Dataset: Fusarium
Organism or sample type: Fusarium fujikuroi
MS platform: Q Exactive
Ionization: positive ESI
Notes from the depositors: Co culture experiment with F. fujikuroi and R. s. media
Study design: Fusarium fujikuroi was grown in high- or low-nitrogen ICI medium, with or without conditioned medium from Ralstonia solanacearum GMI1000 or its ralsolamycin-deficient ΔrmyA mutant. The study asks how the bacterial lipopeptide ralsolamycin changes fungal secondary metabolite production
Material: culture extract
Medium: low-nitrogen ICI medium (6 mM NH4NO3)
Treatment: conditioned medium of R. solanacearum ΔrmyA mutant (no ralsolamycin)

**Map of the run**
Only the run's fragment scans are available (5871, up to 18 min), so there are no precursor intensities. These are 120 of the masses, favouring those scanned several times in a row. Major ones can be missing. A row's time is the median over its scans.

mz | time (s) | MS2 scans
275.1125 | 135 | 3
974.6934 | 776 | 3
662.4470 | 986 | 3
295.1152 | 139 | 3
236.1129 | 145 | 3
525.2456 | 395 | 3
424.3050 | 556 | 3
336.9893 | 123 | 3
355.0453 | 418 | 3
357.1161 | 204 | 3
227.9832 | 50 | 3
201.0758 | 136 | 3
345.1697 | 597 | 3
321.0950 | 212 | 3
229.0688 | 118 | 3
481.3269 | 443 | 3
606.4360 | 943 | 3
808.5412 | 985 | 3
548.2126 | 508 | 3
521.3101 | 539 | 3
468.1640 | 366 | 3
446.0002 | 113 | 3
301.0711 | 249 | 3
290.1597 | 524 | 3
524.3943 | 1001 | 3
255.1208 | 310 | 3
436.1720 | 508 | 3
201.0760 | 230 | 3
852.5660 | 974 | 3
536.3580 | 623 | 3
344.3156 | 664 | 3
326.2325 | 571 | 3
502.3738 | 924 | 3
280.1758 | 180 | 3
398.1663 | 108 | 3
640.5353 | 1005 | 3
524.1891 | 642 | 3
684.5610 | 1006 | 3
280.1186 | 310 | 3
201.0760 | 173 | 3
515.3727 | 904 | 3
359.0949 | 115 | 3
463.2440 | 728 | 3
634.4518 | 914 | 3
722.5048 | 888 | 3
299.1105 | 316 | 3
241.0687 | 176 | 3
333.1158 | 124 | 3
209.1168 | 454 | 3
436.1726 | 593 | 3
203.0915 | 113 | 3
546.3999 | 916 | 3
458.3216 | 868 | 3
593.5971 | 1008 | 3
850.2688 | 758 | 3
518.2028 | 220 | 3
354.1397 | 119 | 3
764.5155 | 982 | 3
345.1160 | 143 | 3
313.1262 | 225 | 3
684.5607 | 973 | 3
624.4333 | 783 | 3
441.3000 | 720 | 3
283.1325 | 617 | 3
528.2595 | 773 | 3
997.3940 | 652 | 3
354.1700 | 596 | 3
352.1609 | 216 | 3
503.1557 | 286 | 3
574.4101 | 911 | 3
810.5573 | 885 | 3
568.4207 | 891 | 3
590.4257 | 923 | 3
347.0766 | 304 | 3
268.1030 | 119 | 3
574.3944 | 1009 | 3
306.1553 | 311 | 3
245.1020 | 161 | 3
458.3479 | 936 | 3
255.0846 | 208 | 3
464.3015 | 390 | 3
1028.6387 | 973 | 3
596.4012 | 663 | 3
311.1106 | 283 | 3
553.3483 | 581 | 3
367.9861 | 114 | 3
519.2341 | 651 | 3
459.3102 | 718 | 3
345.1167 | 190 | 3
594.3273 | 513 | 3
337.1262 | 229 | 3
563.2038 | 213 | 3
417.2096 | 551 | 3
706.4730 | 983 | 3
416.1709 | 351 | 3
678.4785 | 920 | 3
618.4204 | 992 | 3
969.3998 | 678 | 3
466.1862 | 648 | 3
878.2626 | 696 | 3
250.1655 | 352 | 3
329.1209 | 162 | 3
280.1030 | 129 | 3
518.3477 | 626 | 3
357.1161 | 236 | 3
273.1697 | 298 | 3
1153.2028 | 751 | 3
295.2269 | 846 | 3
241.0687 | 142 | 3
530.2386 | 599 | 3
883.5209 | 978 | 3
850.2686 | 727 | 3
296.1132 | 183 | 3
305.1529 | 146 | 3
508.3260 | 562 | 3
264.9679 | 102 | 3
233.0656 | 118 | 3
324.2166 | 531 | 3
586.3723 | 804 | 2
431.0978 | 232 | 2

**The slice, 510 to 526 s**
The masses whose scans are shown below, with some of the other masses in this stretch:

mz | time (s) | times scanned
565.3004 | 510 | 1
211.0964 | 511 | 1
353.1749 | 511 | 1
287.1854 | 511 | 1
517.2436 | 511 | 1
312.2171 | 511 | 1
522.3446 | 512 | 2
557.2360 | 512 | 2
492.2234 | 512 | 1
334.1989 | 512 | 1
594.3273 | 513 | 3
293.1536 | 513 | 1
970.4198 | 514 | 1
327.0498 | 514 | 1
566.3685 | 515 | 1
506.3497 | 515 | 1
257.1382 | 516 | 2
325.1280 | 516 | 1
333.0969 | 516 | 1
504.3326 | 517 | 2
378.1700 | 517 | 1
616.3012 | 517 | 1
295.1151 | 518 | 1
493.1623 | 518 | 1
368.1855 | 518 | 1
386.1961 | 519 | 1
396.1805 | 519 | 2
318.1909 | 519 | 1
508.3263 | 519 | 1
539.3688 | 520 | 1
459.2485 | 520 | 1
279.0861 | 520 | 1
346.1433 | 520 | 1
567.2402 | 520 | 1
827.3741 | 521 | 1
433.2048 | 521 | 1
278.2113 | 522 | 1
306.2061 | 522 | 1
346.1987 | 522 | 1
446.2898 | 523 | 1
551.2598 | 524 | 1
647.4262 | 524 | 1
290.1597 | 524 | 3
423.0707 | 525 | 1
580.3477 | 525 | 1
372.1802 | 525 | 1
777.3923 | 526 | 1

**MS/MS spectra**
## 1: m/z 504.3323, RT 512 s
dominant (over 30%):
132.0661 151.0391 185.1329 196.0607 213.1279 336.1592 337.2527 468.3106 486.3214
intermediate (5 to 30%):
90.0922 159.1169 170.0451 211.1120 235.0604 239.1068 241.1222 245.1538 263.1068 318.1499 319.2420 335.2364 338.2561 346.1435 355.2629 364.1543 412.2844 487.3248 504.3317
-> Ion formula C29H46NO6+; adduct and structure open. Likely class: Steroids and steroid derivatives.
Assigned peaks: 90.0922: C4H12NO+; 132.0661: C5H10NO3+; 151.0391: C8H7O3+; 159.1169: C12H15+; 170.0451: C7H8NO4+; 185.1329: C14H17+; 196.0607: C9H10NO4+; 211.1120: C15H15O+; 213.1279: C15H17O+; 235.0604: C12H11O5+; 239.1068: C16H15O2+; 241.1222: C16H17O2+; 245.1538: C16H21O2+; 263.1068: C18H15O2+; 336.1592: C18H24O6+•; 337.2527: C24H33O+; 346.1435: C19H22O6+•; 355.2629: C24H35O2+; 412.2844: C26H38NO3+ loss of C3H8O3; 468.3106: C29H42NO4+ loss of 2 H2O; 486.3214: C29H44NO5+ loss of H2O; 504.3317: precursor

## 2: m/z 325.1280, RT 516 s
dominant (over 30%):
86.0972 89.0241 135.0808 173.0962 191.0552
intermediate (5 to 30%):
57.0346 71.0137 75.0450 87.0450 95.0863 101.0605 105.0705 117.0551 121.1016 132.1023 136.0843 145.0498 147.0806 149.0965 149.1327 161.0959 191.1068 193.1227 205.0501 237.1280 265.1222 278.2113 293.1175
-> By mass alone: 149.1327 C11H17+, 149.0965 C10H13O+, 135.0808 C9H11O+, 132.1023 C6H14NO2+, 121.1016 C9H13+, 117.0551 C5H9O3+, 105.0705 C8H9+, 101.0605 C5H9O2+, 95.0863 C7H11+, 89.0241 C3H5O3+, 87.0450 C4H7O2+, 86.0972 C5H12N+, 75.0450 C3H7O2+, 71.0137 C3H3O2+. Commonly read as 86.0972 (leucine or isoleucine immonium), though other structures fit.

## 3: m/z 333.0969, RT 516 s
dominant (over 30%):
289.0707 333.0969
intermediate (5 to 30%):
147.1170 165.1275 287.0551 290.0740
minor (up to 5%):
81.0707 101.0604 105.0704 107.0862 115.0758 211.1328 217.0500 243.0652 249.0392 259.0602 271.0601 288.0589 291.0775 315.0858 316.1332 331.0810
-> Ion C17H17O7+, likely [M+H]+ of C17H16O7; structure open.
Assigned peaks: 81.0707: C6H9+; 271.0601: C15H11O5+ loss of C2H6O2; 287.0551: C15H11O6+ loss of C2H6O; 289.0707: C15H13O6+ loss of C2H4O; 333.0969: precursor

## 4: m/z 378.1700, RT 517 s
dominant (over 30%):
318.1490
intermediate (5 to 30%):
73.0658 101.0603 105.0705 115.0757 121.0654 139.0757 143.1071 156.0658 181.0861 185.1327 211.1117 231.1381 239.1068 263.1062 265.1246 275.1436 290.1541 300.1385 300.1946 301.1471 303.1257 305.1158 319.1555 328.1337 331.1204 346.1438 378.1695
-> Ion formula C23H24NO4+; adduct and structure open. This ion alone may not settle the call.
Assigned peaks: 73.0658: C4H9O+; 101.0603: C5H9O2+; 105.0705: C8H9+; 115.0757: C6H11O2+; 121.0654: C8H9O+; 139.0757: C8H11O2+; 143.1071: C8H15O2+; 156.0658: C7H10NO3+; 181.0861: C10H13O3+; 185.1327: C14H17+; 211.1117: C15H15O+; 231.1381: C15H19O2+; 239.1068: C16H15O2+; 275.1436: C20H19O+; 290.1541: C20H20NO+ loss of C3H4O3; 300.1385: C21H18NO+ loss of C2H6O3; 318.1490: C21H20NO2+ loss of C2H4O2; 328.1337: C22H18NO2+; 346.1438: C22H20NO3+ loss of CH4O; 378.1695: precursor

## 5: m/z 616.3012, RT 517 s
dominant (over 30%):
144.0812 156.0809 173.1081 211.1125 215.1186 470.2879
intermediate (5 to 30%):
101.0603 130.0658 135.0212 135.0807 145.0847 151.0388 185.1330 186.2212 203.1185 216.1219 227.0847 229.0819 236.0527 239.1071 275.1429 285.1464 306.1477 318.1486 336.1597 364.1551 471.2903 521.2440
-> By mass alone: 173.1081 C11H13N2+, 156.0809 C11H10N+, 144.0812 C10H10N+, 130.0658 C9H8N+, 101.0603 C5H9O2+.

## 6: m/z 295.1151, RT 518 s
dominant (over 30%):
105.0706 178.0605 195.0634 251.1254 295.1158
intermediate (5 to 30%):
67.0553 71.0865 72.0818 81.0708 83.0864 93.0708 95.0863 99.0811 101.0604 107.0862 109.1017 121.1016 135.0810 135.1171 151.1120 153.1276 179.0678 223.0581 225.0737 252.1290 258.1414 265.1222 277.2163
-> Ion C13H20NaO6+, likely [M+Na]+ of C13H20O6; structure open.
Assigned peaks: 67.0553: C5H7+; 71.0865: C5H11+; 81.0708: C6H9+; 83.0864: C6H11+; 93.0708: C7H9+; 95.0863: C7H11+; 99.0811: C6H11O+; 101.0604: C5H9O2+; 105.0706: C8H9+; 107.0862: C8H11+; 109.1017: C8H13+; 121.1016: C9H13+; 135.0810: C9H11O+; 135.1171: C10H15+; 151.1120: C10H15O+; 153.1276: C10H17O+; 179.0678: C8H12NaO3+; 195.0634: C8H12NaO4+; 223.0581: C9H12NaO5+ loss of C4H8O; 225.0737: C9H14NaO5+ loss of C4H6O; 251.1254: C12H20NaO4+ loss of CO2; 295.1158: precursor

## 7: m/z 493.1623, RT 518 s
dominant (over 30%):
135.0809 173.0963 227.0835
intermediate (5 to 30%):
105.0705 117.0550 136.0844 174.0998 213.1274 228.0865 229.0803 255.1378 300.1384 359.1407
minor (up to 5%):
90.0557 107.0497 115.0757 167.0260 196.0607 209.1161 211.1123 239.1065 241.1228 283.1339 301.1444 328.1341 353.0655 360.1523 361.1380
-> By mass alone: 135.0809 C9H11O+, 117.0550 C5H9O3+, 105.0705 C8H9+.

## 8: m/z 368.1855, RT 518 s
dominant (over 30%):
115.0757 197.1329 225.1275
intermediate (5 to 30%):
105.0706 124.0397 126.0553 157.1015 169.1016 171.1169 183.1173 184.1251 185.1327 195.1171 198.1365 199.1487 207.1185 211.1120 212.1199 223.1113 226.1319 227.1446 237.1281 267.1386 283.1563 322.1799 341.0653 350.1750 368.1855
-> Ion formula C22H26NO4+; adduct and structure open.
Assigned peaks: 105.0706: C8H9+; 115.0757: C6H11O2+; 124.0397: C6H6NO2+; 126.0553: C6H8NO2+; 157.1015: C12H13+; 169.1016: C13H13+; 171.1169: C13H15+; 183.1173: C14H15+; 184.1251: C14H16+•; 185.1327: C14H17+; 195.1171: C15H15+; 197.1329: C15H17+; 199.1487: C15H19+; 207.1185: C16H15+; 211.1120: C15H15O+; 212.1199: C15H16O+•; 225.1275: C16H17O+; 227.1446: C16H19O+; 237.1281: C17H17O+; 267.1386: C18H19O2+; 322.1799: C21H24NO2+ loss of CH2O2; 350.1750: C22H24NO3+ loss of H2O; 368.1855: precursor

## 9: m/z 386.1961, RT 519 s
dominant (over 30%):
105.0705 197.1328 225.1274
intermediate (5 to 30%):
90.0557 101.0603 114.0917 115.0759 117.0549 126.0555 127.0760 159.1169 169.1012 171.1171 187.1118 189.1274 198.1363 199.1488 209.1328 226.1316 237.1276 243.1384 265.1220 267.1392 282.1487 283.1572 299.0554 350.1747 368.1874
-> Ion formula C22H28NO5+; adduct and structure open.
Assigned peaks: 90.0557: C3H8NO2+; 101.0603: C5H9O2+; 105.0705: C8H9+; 114.0917: C6H12NO+; 115.0759: C6H11O2+; 117.0549: C5H9O3+; 126.0555: C6H8NO2+; 127.0760: C7H11O2+; 159.1169: C12H15+; 169.1012: C13H13+; 171.1171: C13H15+; 187.1118: C13H15O+; 189.1274: C13H17O+; 197.1328: C15H17+; 199.1488: C15H19+; 209.1328: C16H17+; 225.1274: C16H17O+; 237.1276: C17H17O+; 243.1384: C16H19O2+; 267.1392: C18H19O2+; 282.1487: C18H20NO2+; 368.1874: C22H26NO4+ loss of H2O

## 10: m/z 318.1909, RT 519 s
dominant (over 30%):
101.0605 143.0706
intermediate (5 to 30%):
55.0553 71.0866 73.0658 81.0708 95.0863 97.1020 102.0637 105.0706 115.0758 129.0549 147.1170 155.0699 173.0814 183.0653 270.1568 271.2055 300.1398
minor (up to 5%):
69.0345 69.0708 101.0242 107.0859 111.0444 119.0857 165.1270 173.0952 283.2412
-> Ion C15H28NO6+, likely [M+NH4]+ of C15H24O6; structure open.
Assigned peaks: 55.0553: C4H7+; 69.0708: C5H9+; 71.0866: C5H11+; 73.0658: C4H9O+; 81.0708: C6H9+; 95.0863: C7H11+; 97.1020: C7H13+; 101.0605: C5H9O2+; 105.0706: C8H9+; 107.0859: C8H11+; 111.0444: C6H7O2+; 115.0758: C6H11O2+; 119.0857: C9H11+; 129.0549: C6H9O3+; 143.0706: C7H11O3+; 147.1170: C11H15+; 155.0699: C8H11O3+; 173.0814: C8H13O4+

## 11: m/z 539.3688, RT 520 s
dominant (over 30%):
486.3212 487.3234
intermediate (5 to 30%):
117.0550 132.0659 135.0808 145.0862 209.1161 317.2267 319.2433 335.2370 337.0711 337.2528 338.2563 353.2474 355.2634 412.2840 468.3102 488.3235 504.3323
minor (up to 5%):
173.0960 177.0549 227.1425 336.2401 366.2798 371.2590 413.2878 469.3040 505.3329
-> Ion C29H51N2O7+, likely [M+NH4]+ of C29H47NO7; structure open.
Assigned peaks: 117.0550: C5H9O3+; 132.0659: C5H10NO3+; 135.0808: C9H11O+; 145.0862: C7H13O3+; 486.3212: C29H44NO5+ loss of 2 H2O + NH3; 504.3323: C29H46NO6+ loss of H2O + NH3

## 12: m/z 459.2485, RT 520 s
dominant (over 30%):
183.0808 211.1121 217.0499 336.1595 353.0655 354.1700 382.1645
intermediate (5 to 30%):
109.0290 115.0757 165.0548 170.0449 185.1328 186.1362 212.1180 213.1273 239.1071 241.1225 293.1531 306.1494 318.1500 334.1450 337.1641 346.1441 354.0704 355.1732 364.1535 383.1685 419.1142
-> Ion formula probably C25H35N2O6+.
Assigned peaks: 109.0290: C6H5O2+; 115.0757: C6H11O2+; 165.0548: C9H9O3+; 170.0449: C7H8NO4+; 183.0808: C13H11O+; 185.1328: C14H17+; 211.1121: C15H15O+; 213.1273: C15H17O+; 217.0499: C12H9O4+; 239.1071: C16H15O2+; 241.1225: C16H17O2+; 336.1595: C18H24O6+•; 346.1441: C22H20NO3+; 354.1700: C21H24NO4+

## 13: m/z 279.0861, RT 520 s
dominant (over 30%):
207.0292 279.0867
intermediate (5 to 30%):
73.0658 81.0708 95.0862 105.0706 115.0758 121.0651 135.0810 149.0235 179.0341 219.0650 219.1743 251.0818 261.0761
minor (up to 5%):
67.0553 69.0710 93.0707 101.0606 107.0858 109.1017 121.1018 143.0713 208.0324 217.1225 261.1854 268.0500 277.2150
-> Ion C14H15O6+, likely [M+H]+ of C14H14O6; structure open.
Assigned peaks: 67.0553: C5H7+; 69.0710: C5H9+; 73.0658: C4H9O+; 81.0708: C6H9+; 93.0707: C7H9+; 95.0862: C7H11+; 101.0606: C5H9O2+; 105.0706: C8H9+; 107.0858: C8H11+; 115.0758: C6H11O2+; 121.0651: C8H9O+; 135.0810: C9H11O+; 143.0713: C7H11O3+; 149.0235: C8H5O3+; 179.0341: C9H7O4+; 207.0292: C10H7O5+ loss of C4H8O; 219.0650: C12H11O4+ loss of C2H4O2; 261.0761: C14H13O5+ loss of H2O; 279.0867: precursor

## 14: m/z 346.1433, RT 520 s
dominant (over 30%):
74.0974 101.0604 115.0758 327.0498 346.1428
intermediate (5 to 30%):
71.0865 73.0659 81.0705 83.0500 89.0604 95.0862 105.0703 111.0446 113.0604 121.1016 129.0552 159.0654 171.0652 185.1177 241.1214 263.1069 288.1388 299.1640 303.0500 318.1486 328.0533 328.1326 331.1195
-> Ion formula probably C22H20NO3+. This ion alone may not settle the call.
Assigned peaks: 71.0865: C5H11+; 73.0659: C4H9O+; 81.0705: C6H9+; 83.0500: C5H7O+; 95.0862: C7H11+; 101.0604: C5H9O2+; 105.0703: C8H9+; 111.0446: C6H7O2+; 113.0604: C6H9O2+; 115.0758: C6H11O2+; 121.1016: C9H13+; 129.0552: C6H9O3+; 263.1069: C18H15O2+ loss of C4H5NO; 288.1388: C20H18NO+ loss of C2H2O2; 318.1486: C21H20NO2+ loss of CO; 346.1428: precursor

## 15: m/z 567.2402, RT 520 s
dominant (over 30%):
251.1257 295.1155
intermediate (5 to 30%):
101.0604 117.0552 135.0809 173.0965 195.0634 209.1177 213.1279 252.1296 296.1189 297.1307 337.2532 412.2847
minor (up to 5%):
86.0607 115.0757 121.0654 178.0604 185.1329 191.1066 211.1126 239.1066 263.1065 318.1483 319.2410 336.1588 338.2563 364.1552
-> Elutes with scan 6, and together they fit one molecule, C13H20O6, as [M+Na]+ there and [2M+Na]+ here. The ion is then C26H40NaO12+.
Assigned peaks: 101.0604: C5H9O2+; 115.0757: C6H11O2+; 117.0552: C5H9O3+; 135.0809: C9H11O+; 173.0965: C12H13O+; 185.1329: C14H17+; 191.1066: C12H15O2+; 195.0634: C8H12NaO4+; 209.1177: C12H17O3+; 213.1279: C15H17O+; 251.1257: C12H20NaO4+; 295.1155: C13H20NaO6+; 297.1307: C13H22NaO6+; 337.2532: C24H33O+

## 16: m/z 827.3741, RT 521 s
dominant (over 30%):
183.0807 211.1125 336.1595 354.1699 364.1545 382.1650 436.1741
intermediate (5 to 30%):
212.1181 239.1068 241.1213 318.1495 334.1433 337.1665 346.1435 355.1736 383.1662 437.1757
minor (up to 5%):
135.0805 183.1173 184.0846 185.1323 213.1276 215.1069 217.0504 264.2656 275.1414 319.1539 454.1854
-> Ion formula C46H55N2O12+; adduct and structure open.
Assigned peaks: 135.0805: C9H11O+; 183.0807: C13H11O+; 185.1323: C14H17+; 211.1125: C15H15O+; 213.1276: C15H17O+; 215.1069: C14H15O2+; 239.1068: C16H15O2+; 318.1495: C21H20NO2+; 336.1595: C21H22NO3+; 337.1665: C18H25O6+; 346.1435: C22H20NO3+; 354.1699: C21H24NO4+; 364.1545: C22H22NO4+; 382.1650: C22H24NO5+; 436.1741: C22H28O9+•

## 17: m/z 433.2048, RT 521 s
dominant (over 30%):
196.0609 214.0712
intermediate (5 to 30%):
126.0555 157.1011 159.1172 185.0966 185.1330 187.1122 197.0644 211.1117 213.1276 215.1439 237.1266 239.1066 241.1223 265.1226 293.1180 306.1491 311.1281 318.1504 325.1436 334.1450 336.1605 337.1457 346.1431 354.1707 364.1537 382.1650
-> Probably not a sample metabolite as such: calcium adduct ion, CaC14H37N2O10+.

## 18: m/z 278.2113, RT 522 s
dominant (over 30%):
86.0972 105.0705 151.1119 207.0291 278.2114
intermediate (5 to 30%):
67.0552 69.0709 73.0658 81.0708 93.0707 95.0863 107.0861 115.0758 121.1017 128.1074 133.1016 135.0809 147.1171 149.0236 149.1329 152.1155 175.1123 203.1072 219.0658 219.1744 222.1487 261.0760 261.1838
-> Ion formula C17H28NO2+; adduct and structure open.
Assigned peaks: 67.0552: C5H7+; 69.0709: C5H9+; 73.0658: C4H9O+; 81.0708: C6H9+; 86.0972: C5H12N+; 93.0707: C7H9+; 95.0863: C7H11+; 105.0705: C8H9+; 107.0861: C8H11+; 115.0758: C6H11O2+; 121.1017: C9H13+; 128.1074: C7H14NO+; 133.1016: C10H13+; 135.0809: C9H11O+; 147.1171: C11H15+; 149.1329: C11H17+; 151.1119: C10H15O+; 175.1123: C12H15O+; 219.1744: C15H23O+ loss of C2H5NO; 222.1487: C13H20NO2+ loss of C4H8; 278.2114: precursor

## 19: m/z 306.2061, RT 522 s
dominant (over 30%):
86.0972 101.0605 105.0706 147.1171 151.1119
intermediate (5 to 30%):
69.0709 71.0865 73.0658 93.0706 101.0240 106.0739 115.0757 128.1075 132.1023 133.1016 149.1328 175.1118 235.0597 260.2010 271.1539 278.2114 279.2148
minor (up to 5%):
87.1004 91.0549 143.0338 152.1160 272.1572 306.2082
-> Ion formula C18H28NO3+; adduct and structure open.
Assigned peaks: 69.0709: C5H9+; 71.0865: C5H11+; 73.0658: C4H9O+; 86.0972: C5H12N+; 91.0549: C7H7+; 93.0706: C7H9+; 101.0240: C4H5O3+; 101.0605: C5H9O2+; 105.0706: C8H9+; 115.0757: C6H11O2+; 128.1075: C7H14NO+; 132.1023: C6H14NO2+; 133.1016: C10H13+; 147.1171: C11H15+; 149.1328: C11H17+; 151.1119: C10H15O+; 175.1118: C12H15O+; 260.2010: C17H26NO+ loss of CH2O2; 278.2114: C17H28NO2+ loss of CO; 306.2082: precursor

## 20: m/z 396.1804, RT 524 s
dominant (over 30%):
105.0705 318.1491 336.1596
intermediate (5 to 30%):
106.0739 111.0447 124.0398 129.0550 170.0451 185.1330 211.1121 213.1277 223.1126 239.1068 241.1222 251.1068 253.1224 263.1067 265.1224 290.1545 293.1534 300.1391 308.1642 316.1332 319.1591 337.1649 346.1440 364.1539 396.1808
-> Ion formula C23H26NO5+; adduct and structure open.
Assigned peaks: 105.0705: C8H9+; 111.0447: C6H7O2+; 124.0398: C6H6NO2+; 129.0550: C6H9O3+; 170.0451: C7H8NO4+; 185.1330: C14H17+; 211.1121: C15H15O+; 213.1277: C15H17O+; 223.1126: C16H15O+; 239.1068: C16H15O2+; 241.1222: C16H17O2+; 251.1068: C17H15O2+; 253.1224: C17H17O2+; 263.1067: C18H15O2+; 265.1224: C18H17O2+; 290.1545: C20H20NO+; 293.1534: C20H21O2+; 300.1391: C21H18NO+; 308.1642: C20H22NO2+ loss of C3H4O3; 316.1332: C21H18NO2+; 318.1491: C21H20NO2+ loss of C2H6O3; 319.1591: C21H21NO2+•; 336.1596: C21H22NO3+ loss of C2H4O2; 346.1440: C22H20NO3+; 396.1808: precursor

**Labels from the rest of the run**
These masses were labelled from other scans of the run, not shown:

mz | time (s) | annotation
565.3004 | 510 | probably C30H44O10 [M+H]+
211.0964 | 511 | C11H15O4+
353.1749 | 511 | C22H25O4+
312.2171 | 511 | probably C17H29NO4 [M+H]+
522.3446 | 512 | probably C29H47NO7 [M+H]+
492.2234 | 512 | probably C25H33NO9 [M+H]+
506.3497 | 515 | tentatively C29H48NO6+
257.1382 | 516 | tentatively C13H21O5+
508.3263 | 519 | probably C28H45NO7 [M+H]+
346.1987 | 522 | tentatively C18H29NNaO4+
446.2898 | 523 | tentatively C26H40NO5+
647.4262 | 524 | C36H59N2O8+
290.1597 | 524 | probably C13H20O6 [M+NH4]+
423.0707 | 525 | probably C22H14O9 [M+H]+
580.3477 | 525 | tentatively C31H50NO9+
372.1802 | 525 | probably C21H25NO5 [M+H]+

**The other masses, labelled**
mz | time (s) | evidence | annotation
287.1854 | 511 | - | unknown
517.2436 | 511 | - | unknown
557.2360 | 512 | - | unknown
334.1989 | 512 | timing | probably [M+Na]+ of the molecule that gives 312.2171 (C17H29NO4)
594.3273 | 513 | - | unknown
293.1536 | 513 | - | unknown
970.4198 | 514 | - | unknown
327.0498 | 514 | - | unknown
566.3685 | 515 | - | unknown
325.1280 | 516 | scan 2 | unknown
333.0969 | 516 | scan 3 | probably C17H16O7 [M+H]+
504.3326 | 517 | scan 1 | C29H46NO6+
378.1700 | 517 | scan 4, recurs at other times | probably C23H24NO4+ (perhaps background, or a peak's tail)
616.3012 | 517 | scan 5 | unknown
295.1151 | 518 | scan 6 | probably C13H20O6 [M+Na]+
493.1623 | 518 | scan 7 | unknown
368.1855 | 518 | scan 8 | C22H26NO4+
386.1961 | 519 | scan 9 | C22H28NO5+
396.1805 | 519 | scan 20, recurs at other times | C23H26NO5+ (perhaps background, or a peak's tail)
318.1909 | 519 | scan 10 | probably C15H24O6 [M+NH4]+
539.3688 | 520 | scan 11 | probably C29H47NO7 [M+NH4]+
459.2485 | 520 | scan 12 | tentatively C25H35N2O6+
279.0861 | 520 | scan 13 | probably C14H14O6 [M+H]+
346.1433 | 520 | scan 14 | tentatively C22H20NO3+
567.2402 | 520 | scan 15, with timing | probably [2M+Na]+ of the molecule that gives 295.1151 (C13H20O6)
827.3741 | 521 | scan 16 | C46H55N2O12+
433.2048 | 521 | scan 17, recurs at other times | probably a calcium adduct ion (perhaps background, or a peak's tail)
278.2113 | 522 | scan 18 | C17H28NO2+
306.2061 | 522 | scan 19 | C18H28NO3+
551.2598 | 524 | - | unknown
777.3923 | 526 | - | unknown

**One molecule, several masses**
- At 511 s, 2 masses probably come from one molecule, C17H29NO4: 312.2171 [M+H]+ and 334.1989 [M+Na]+.
- At 518 s, 2 masses probably come from one molecule, C13H20O6: 295.1151 [M+Na]+ and 567.2402 [2M+Na]+.